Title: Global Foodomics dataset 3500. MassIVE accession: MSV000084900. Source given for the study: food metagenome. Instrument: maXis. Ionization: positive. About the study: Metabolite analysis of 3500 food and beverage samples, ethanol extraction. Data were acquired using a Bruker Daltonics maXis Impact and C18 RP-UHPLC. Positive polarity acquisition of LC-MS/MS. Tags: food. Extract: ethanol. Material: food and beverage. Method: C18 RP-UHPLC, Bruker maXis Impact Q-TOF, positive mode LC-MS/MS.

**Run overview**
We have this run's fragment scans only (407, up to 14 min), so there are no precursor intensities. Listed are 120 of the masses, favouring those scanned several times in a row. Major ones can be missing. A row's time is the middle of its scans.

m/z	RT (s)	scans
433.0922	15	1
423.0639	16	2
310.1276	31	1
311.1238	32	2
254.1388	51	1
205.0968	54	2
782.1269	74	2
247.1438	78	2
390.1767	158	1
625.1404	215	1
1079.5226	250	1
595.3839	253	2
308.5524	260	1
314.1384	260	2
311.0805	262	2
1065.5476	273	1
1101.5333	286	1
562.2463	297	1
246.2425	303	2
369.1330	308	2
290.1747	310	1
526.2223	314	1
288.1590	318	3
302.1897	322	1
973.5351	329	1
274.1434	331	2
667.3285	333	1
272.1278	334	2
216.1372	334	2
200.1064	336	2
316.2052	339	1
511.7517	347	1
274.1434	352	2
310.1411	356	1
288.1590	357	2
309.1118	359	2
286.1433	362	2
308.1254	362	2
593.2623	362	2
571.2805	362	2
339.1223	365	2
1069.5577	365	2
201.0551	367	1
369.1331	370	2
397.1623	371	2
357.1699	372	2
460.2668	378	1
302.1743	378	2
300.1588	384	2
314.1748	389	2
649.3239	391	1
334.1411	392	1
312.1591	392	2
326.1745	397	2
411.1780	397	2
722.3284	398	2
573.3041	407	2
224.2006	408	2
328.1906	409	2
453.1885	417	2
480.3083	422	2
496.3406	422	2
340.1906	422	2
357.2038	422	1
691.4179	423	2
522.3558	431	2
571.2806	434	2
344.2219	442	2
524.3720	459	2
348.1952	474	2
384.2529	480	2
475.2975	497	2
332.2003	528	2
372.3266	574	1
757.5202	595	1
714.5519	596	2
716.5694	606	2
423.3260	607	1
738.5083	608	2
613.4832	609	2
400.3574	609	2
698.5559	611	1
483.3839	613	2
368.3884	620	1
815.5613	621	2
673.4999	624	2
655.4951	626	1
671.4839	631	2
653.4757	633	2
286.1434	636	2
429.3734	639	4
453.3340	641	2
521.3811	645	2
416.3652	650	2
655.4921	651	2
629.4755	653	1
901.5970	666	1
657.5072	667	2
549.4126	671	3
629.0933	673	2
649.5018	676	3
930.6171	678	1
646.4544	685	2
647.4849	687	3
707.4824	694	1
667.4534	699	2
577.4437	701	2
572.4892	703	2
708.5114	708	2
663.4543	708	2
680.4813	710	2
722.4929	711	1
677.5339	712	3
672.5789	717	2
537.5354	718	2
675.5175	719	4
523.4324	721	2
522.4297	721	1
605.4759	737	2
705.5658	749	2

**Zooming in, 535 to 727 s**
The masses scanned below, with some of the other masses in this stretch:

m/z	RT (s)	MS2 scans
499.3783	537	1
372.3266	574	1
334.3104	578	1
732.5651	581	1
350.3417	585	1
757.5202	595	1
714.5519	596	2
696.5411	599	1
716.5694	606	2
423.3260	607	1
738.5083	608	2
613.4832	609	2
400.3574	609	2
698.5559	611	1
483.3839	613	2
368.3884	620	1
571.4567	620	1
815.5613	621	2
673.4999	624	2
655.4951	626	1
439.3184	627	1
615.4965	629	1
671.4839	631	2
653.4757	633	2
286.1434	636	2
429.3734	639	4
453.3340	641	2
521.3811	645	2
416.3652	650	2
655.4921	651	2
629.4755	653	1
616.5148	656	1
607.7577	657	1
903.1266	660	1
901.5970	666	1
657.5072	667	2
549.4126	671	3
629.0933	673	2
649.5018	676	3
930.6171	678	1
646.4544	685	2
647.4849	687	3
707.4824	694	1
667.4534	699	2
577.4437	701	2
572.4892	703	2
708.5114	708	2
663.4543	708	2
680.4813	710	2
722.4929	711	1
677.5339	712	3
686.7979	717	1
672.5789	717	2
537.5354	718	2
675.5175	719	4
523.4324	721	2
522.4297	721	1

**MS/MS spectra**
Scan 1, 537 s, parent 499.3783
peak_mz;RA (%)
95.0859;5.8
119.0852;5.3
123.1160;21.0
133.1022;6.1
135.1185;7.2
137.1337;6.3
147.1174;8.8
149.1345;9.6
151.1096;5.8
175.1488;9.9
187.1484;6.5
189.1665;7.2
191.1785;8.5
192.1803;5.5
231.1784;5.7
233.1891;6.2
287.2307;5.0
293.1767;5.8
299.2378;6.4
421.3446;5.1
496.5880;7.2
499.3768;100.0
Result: Tentative composition C30H52NaO4+. This spectrum alone may not be enough to confirm it.

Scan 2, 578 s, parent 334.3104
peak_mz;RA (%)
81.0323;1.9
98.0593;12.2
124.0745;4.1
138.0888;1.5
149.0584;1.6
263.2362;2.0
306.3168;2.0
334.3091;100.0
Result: Ion formula C22H40NO+; adduct and structure open. Likely class: Pyrrolidines.
Fragment ions:
- 81.0323 = C5H5O+
- 98.0593 = C5H8NO+
- 124.0745 = C7H10NO+
- 263.2362 = C18H31O+ loss of C4H9N
- 334.3091 = C22H40NO+ (precursor)

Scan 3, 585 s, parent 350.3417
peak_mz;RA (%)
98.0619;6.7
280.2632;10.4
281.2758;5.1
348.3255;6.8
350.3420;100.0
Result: Ion formula C23H44NO+; adduct and structure open.

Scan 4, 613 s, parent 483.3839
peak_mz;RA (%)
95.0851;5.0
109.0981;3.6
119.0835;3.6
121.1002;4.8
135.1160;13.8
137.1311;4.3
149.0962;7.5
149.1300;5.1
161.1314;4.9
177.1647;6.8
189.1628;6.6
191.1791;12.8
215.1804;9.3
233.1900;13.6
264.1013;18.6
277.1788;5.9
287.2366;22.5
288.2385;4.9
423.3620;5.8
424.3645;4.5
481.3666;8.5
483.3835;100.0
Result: Likely formula C32H50O3 ([M+H]+, ion C32H51O3+). Likely class: Prenol lipids.
Candidates for C32H50O3 [M+H]+, with the chance of each:
- 0.12 CC(=O)OC1CCC2(C)C(CCC3(C)C2C(=O)C=C2C4C(C)C(C)CCC4(C)CCC23C)C1(C)C
- 0.12 CC(=O)OC1CCC2(C)C(CCC3(C)C2C(=O)C=C2C4CC(C)(C)CCC4(C)CCC23C)C1(C)C
- 0.07 CC(=O)OC1CCC2(C)C3=CC(=O)C4C5CC(C)(C)CCC5(C)CCC4(C)C3(C)CCC2C1(C)C
- 0.05 CC(=O)OC1CCC2(C)C(CCC3(C)C2C(=O)C=C2C4C(C(C)C)CCC4(C)CCC23C)C1(C)C
- 0.64 something else
Fragment ions:
- 95.0851 = C7H11+
- 121.1002 = C9H13+
- 135.1160 = C10H15+
- 137.1311 = C10H17+
- 149.0962 = C10H13O+
- 161.1314 = C12H17+
- 189.1628 = C14H21+
- 191.1791 = C14H23+
- 233.1900 = C16H25O+
- 277.1788 = C17H25O3+
- 287.2366 = C20H31O+
- 423.3620 = C30H47O+ loss of C2H4O2
- 483.3835 = C32H51O3+ (precursor)

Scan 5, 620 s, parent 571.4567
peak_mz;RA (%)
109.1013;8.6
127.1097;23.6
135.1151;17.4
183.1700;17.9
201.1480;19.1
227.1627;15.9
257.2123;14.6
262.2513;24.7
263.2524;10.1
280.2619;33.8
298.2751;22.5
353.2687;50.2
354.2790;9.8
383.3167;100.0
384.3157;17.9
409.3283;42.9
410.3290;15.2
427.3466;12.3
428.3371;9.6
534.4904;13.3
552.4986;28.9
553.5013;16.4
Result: Ion formula C33H63O7+; adduct and structure open. This ion alone may not settle the call. Much of the strong signal is not assigned to this ion.

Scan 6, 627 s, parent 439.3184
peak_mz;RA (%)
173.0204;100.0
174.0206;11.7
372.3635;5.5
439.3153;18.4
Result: Tentative composition C27H44NaO3+.
Fragment ions:
- 173.0204 = C8H6NaO3+
- 439.3153 = C27H44NaO3+ (precursor)

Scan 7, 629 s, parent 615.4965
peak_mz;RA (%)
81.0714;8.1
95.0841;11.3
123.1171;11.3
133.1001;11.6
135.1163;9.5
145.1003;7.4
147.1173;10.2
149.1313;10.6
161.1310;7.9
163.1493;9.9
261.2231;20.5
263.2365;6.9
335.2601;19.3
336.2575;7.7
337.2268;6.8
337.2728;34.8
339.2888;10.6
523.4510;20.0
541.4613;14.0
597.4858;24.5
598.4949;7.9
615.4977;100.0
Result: Likely formula C39H66O5 ([M+H]+, ion C39H67O5+). Likely class: Glycerolipids.
Fragment ions:
- 123.1171 = C9H15+
- 133.1001 = C10H13+
- 135.1163 = C10H15+
- 145.1003 = C11H13+
- 147.1173 = C11H15+
- 149.1313 = C11H17+
- 161.1310 = C12H17+
- 263.2365 = C18H31O+
- 337.2728 = C21H37O3+
- 339.2888 = C21H39O3+
- 523.4510 = C36H59O2+ loss of C3H8O3
- 541.4613 = C36H61O3+ loss of C3H6O2
- 597.4858 = C39H65O4+ loss of H2O
- 598.4949 = C39H66O4+•
- 615.4977 = C39H67O5+ (precursor)

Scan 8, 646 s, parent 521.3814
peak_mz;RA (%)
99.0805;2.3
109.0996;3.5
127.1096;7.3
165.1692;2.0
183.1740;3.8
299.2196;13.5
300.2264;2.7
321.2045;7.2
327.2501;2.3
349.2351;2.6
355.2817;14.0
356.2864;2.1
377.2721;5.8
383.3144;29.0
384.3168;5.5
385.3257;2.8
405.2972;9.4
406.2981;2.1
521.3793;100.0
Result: Likely formula C29H54O6 ([M+Na]+, ion C29H54NaO6+). Likely class: Glycerolipids.
Fragment ions:
- 99.0805 = C6H11O+
- 183.1740 = C12H23O+
- 327.2501 = C17H36NaO4+
- 349.2351 = C19H34NaO4+
- 383.3144 = C23H43O4+
- 405.2972 = C23H42NaO4+
- 521.3793 = C29H54NaO6+ (precursor)

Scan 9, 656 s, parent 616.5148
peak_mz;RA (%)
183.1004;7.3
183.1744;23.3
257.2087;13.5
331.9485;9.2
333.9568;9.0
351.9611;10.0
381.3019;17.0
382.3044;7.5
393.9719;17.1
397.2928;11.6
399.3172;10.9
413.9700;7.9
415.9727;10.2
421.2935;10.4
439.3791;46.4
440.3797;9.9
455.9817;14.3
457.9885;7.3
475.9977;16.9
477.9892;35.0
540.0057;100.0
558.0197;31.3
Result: Tentative composition C35H70NO7+. Much of the strong signal is not assigned to this ion.

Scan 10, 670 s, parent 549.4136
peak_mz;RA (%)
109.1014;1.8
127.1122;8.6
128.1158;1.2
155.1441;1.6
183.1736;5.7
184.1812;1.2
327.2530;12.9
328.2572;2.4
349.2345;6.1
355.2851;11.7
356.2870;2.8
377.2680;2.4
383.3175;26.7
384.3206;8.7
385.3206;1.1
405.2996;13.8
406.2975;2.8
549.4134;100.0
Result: Ion formula C31H58NaO6+; adduct and structure open.

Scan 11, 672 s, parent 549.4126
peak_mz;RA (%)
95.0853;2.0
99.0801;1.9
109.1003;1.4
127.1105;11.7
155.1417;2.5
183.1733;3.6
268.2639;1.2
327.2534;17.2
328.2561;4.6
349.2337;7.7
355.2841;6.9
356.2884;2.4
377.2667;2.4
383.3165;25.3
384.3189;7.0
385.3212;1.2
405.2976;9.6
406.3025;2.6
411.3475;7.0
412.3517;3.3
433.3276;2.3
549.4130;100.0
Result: Likely formula C31H58O6 ([M+Na]+, ion C31H58NaO6+). Likely class: Glycerolipids.
Fragment ions:
- 95.0853 = C7H11+
- 99.0801 = C6H11O+
- 109.1003 = C8H13+
- 127.1105 = C8H15O+
- 155.1417 = C10H19O+
- 183.1733 = C12H23O+
- 327.2534 = C19H35O4+
- 349.2337 = C19H34NaO4+
- 355.2841 = C21H39O4+
- 377.2667 = C21H38NaO4+
- 383.3165 = C23H43O4+
- 405.2976 = C23H42NaO4+
- 411.3475 = C25H47O4+
- 433.3276 = C25H46NaO4+
- 549.4130 = C31H58NaO6+ (precursor)

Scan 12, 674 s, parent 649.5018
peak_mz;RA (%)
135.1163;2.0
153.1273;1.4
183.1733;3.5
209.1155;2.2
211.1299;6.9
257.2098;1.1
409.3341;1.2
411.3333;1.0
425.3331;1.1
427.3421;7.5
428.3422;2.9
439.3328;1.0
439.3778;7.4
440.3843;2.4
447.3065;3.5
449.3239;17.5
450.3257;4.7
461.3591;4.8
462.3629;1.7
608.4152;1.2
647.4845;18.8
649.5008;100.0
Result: Low-mass fragments fit 153.1273 C10H17O+, 135.1163 C10H15+.

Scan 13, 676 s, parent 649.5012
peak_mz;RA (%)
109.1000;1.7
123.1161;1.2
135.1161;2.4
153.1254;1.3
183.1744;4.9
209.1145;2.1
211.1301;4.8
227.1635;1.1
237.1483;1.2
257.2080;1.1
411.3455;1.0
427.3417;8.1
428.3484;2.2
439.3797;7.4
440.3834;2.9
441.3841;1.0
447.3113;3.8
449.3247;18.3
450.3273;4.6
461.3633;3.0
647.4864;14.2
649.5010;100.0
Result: Low-mass fragments fit 135.1161 C10H15+, 123.1161 C9H15+, 109.1000 C8H13+.

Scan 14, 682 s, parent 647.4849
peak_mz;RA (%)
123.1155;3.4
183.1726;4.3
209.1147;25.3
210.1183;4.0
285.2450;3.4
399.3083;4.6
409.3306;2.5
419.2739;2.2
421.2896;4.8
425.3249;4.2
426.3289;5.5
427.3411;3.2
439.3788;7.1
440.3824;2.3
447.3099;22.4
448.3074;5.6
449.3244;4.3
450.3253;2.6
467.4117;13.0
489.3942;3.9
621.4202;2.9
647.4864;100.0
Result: Tentative composition C37H68NaO7+.
Fragment ions:
- 123.1155 = C9H15+
- 209.1147 = C10H18NaO3+
- 409.3306 = C25H45O4+
- 419.2739 = C23H40NaO5+
- 421.2896 = C23H42NaO5+
- 425.3249 = C25H45O5+
- 427.3411 = C25H47O5+
- 439.3788 = C27H51O4+
- 489.3942 = C31H53O4+
- 647.4864 = C37H68NaO7+ (precursor)

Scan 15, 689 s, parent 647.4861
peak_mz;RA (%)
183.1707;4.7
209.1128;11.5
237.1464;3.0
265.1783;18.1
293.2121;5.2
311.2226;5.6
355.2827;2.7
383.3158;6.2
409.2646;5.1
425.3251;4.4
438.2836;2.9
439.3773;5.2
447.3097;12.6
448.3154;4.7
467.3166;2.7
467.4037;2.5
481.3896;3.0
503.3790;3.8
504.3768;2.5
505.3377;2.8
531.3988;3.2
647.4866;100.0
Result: Ion formula C37H68NaO7+; adduct and structure open. This scan alone may not settle the call.

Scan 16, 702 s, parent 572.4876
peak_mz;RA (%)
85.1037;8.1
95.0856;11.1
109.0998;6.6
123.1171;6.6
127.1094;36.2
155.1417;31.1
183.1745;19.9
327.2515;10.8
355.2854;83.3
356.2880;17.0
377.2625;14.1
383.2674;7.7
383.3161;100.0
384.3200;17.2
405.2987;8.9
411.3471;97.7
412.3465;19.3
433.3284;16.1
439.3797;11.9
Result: Lipid: TG 30:0 (C33H62O6, [M+NH4]+).
Fragment ions:
- 95.0856 = C7H11+
- 123.1171 = C9H15+
- 155.1417 = C10H19O+
- 183.1745 = C12H23O+
- 327.2515 = C19H35O4+
- 383.3161 = C23H43O4+
- 411.3471 = C25H47O4+
- 439.3797 = C30H49NO+•

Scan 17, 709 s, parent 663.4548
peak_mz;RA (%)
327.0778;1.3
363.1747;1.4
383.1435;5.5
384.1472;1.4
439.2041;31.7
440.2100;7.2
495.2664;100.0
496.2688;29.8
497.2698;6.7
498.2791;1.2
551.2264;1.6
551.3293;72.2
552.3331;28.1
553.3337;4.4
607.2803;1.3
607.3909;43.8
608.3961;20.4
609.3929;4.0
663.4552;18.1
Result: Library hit: Tris(2,4-di-tert-butylphenyl)phosphate; C42H63O4P; [M+H]+; CC(C)(C)c1ccc(OP(=O)(Oc2ccc(C(C)(C)C)cc2C(C)(C)C)Oc2ccc(C(C)(C)C)cc2C(C)(C)C)c(C(C)(C)C)c1. Belongs to Organic phosphoric acids and derivatives.
Fragment ions:
- 439.2041 = C26H32O4P+
- 495.2664 = C30H40O4P+
- 551.3293 = C34H48O4P+
- 607.3909 = C38H56O4P+ loss of C4H8
- 663.4552 = C42H64O4P+ (precursor)

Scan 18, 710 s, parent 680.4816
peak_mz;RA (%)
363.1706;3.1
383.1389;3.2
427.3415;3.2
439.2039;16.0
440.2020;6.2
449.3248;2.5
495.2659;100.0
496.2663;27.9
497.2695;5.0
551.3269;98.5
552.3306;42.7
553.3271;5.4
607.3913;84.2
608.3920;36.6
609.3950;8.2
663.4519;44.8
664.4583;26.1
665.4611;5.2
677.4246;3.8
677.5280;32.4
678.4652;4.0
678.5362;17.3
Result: Elutes with scan 17, and the two masses fit one molecule, C42H63O4P, as [M+H]+ there and [M+NH4]+ here. Likely Tris(2,4-di-tert-butylphenyl)phosphate, CC(C)(C)c1ccc(OP(=O)(Oc2ccc(C(C)(C)C)cc2C(C)(C)C)Oc2ccc(C(C)(C)C)cc2C(C)(C)C)c(C(C)(C)C)c1 (C42H63O4P, [M+NH4]+). Likely class: Organic phosphoric acids and derivatives.
Candidates for C42H63O4P [M+NH4]+, with the chance of each:
- 0.80 Tris(2,4-di-tert-butylphenyl)phosphate, CC(C)(C)c1ccc(OP(=O)(Oc2ccc(C(C)(C)C)cc2C(C)(C)C)Oc2ccc(C(C)(C)C)cc2C(C)(C)C)c(C(C)(C)C)c1
- 0.20 something else
Fragment ions:
- 439.2039 = C26H32O4P+
- 495.2659 = C30H40O4P+
- 551.3269 = C34H48O4P+
- 607.3913 = C38H56O4P+ loss of C4H11N
- 663.4519 = C42H64O4P+ loss of NH3
- 664.4583 = C42H65O4P+•

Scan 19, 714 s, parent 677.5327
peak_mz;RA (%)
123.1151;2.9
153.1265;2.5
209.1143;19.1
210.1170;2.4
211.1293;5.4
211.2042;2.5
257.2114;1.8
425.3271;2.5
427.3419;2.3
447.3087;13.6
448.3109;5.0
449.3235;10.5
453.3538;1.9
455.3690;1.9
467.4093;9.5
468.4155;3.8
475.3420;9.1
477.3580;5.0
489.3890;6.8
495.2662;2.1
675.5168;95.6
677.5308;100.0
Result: Tentative composition C39H74NaO7+. This scan alone may not settle the call.

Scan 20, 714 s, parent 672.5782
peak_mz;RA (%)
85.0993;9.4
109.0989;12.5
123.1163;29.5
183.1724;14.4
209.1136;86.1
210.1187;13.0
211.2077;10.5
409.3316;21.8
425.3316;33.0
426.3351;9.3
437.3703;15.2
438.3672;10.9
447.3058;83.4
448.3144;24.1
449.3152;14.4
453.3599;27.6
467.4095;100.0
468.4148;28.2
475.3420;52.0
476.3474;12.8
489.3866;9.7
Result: Tentative composition C39H78NO7+. This ion alone may not settle the call. Much of the strong signal is not assigned to this ion.

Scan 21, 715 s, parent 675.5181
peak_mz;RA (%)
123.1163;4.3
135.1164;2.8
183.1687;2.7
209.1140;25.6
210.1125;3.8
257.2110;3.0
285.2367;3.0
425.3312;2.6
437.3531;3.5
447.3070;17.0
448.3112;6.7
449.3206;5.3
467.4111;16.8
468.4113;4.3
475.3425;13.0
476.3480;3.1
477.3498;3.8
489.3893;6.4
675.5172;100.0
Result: Tentative composition C39H72NaO7+.
Fragment ions:
- 123.1163 = C9H15+
- 135.1164 = C10H15+
- 209.1140 = C10H18NaO3+
- 257.2110 = C15H29O3+
- 447.3070 = C25H44NaO5+
- 449.3206 = C25H46NaO5+
- 489.3893 = C29H54NaO4+
- 675.5172 = C39H72NaO7+ (precursor)

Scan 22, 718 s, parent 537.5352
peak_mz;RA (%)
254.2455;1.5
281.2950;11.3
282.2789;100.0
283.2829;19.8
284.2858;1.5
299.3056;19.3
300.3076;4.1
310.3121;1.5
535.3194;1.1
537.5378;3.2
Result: Tentatively N-[2-(hexadecanoylamino)ethyl]hexadecanamide, CCCCCCCCCCCCCCCC(=O)NCCNC(=O)CCCCCCCCCCCCCCC or a related isomer (C34H68N2O2, [M+H]+). Likely class: Fatty Acyls.
Fragment ions:
- 281.2950 = C18H37N2+
- 282.2789 = C18H36NO+
- 299.3056 = C18H39N2O+
- 537.5378 = C34H69N2O2+ (precursor)

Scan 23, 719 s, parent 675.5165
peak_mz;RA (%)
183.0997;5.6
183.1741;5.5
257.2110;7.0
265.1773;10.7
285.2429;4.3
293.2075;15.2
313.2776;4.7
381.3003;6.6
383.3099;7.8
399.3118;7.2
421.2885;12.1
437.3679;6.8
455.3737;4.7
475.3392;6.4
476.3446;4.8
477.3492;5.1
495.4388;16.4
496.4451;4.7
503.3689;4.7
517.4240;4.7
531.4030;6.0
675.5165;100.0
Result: Tentative composition C39H72NaO7+.
Fragment ions:
- 183.1741 = C12H23O+
- 257.2110 = C15H29O3+
- 265.1773 = C14H26NaO3+
- 285.2429 = C17H33O3+
- 293.2075 = C16H30NaO3+
- 381.3003 = C23H41O4+
- 383.3099 = C21H44NaO4+
- 455.3737 = C27H51O5+
- 475.3392 = C27H48NaO5+
- 503.3689 = C29H52NaO5+
- 531.4030 = C31H56NaO5+
- 675.5165 = C39H72NaO7+ (precursor)

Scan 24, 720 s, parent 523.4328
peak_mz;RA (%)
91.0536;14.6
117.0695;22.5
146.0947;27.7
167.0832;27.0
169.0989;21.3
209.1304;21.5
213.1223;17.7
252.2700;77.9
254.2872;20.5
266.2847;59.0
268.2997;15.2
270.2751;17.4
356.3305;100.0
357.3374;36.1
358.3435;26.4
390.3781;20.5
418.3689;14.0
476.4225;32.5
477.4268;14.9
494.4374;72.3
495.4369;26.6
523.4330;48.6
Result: Mass differences fit CO to 495.4369. Low-mass fragments fit 117.0695 C9H9+, 91.0536 C7H7+.

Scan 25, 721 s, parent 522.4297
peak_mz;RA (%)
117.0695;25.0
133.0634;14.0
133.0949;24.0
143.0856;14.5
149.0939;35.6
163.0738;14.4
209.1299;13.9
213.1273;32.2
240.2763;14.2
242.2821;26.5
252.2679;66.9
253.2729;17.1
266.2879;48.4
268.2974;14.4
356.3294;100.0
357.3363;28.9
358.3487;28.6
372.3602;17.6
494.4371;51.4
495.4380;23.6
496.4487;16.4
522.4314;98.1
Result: Low-mass fragments fit 143.0856 C11H11+, 117.0695 C9H9+.

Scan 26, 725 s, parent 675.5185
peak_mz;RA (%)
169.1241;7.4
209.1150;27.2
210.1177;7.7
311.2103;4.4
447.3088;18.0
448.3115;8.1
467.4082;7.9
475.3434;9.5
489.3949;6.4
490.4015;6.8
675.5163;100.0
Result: Tentative composition C39H72NaO7+.
Fragment ions:
- 209.1150 = C10H18NaO3+
- 447.3088 = C25H44NaO5+
- 489.3949 = C31H53O4+
- 490.4015 = C31H54O4+•
- 675.5163 = C39H72NaO7+ (precursor)

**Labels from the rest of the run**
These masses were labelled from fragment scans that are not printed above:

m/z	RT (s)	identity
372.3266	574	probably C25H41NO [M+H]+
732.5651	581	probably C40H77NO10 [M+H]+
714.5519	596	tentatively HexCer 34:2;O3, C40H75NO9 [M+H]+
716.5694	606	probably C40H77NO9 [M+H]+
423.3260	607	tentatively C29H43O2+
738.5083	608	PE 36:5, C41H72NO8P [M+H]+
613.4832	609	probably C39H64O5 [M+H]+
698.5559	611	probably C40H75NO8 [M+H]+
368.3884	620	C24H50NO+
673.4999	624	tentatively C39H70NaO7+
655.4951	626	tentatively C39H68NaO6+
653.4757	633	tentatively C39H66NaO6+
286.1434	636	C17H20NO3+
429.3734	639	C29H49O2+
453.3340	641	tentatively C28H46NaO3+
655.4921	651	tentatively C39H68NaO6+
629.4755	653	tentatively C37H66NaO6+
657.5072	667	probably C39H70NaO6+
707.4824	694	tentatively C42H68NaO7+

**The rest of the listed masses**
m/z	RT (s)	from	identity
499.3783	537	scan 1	tentatively C30H52NaO4+
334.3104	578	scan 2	C22H40NO+
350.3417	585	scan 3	probably C23H44NO+
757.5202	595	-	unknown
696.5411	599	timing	probably [M+H-H2O]+ of the molecule that gives 714.5519 (tentatively HexCer 34:2;O3)
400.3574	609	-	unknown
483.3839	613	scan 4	probably C32H50O3 [M+H]+
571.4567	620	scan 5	probably C33H63O7+ (the spectrum may be mixed)
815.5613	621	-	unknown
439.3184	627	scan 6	tentatively C27H44NaO3+
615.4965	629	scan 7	probably C39H66O5 [M+H]+
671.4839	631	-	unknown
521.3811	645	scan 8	probably C29H54O6 [M+Na]+
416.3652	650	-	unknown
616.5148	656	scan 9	tentatively C35H70NO7+ (the spectrum may be mixed)
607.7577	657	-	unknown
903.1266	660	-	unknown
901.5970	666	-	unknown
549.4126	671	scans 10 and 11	probably C31H58O6 [M+Na]+
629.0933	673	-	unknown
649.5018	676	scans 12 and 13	unknown
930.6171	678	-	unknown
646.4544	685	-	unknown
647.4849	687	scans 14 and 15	tentatively C37H68NaO7+
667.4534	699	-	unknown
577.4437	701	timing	probably [M+Na]+ of the molecule that gives 572.4892 (TG 30:0)
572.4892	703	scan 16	TG 30:0, C33H62O6 [M+NH4]+
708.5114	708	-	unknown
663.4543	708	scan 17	putatively Tris(2,4-di-tert-butylphenyl)phosphate, C42H63O4P [M+H]+, usually a lab contaminant
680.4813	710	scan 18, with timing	probably [M+NH4]+ of the molecule that gives 663.4543 (putatively Tris(2,4-di-tert-butylphenyl)phosphate), usually a lab contaminant
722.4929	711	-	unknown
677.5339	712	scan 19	tentatively C39H74NaO7+
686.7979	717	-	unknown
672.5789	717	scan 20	tentatively C39H78NO7+ (the spectrum may be mixed)
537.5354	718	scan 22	tentatively N-[2-(hexadecanoylamino)ethyl]hexadecanamide or an isomer, C34H68N2O2 [M+H]+, usually a lab contaminant
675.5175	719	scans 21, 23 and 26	tentatively C39H72NaO7+
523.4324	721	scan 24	unknown
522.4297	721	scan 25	unknown

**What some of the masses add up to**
- At 596 s, 2 masses probably come from one molecule, tentatively HexCer 34:2;O3 (C40H75NO9): 714.5519 [M+H]+ and 696.5411 [M+H-H2O]+.
- At 703 s, 2 masses probably come from one molecule, TG 30:0 (C33H62O6): 572.4892 [M+NH4]+ and 577.4437 [M+Na]+.
- At 708 s, 2 masses probably come from one molecule, putatively Tris(2,4-di-tert-butylphenyl)phosphate (C42H63O4P), usually a lab contaminant: 663.4543 [M+H]+ and 680.4813 [M+NH4]+.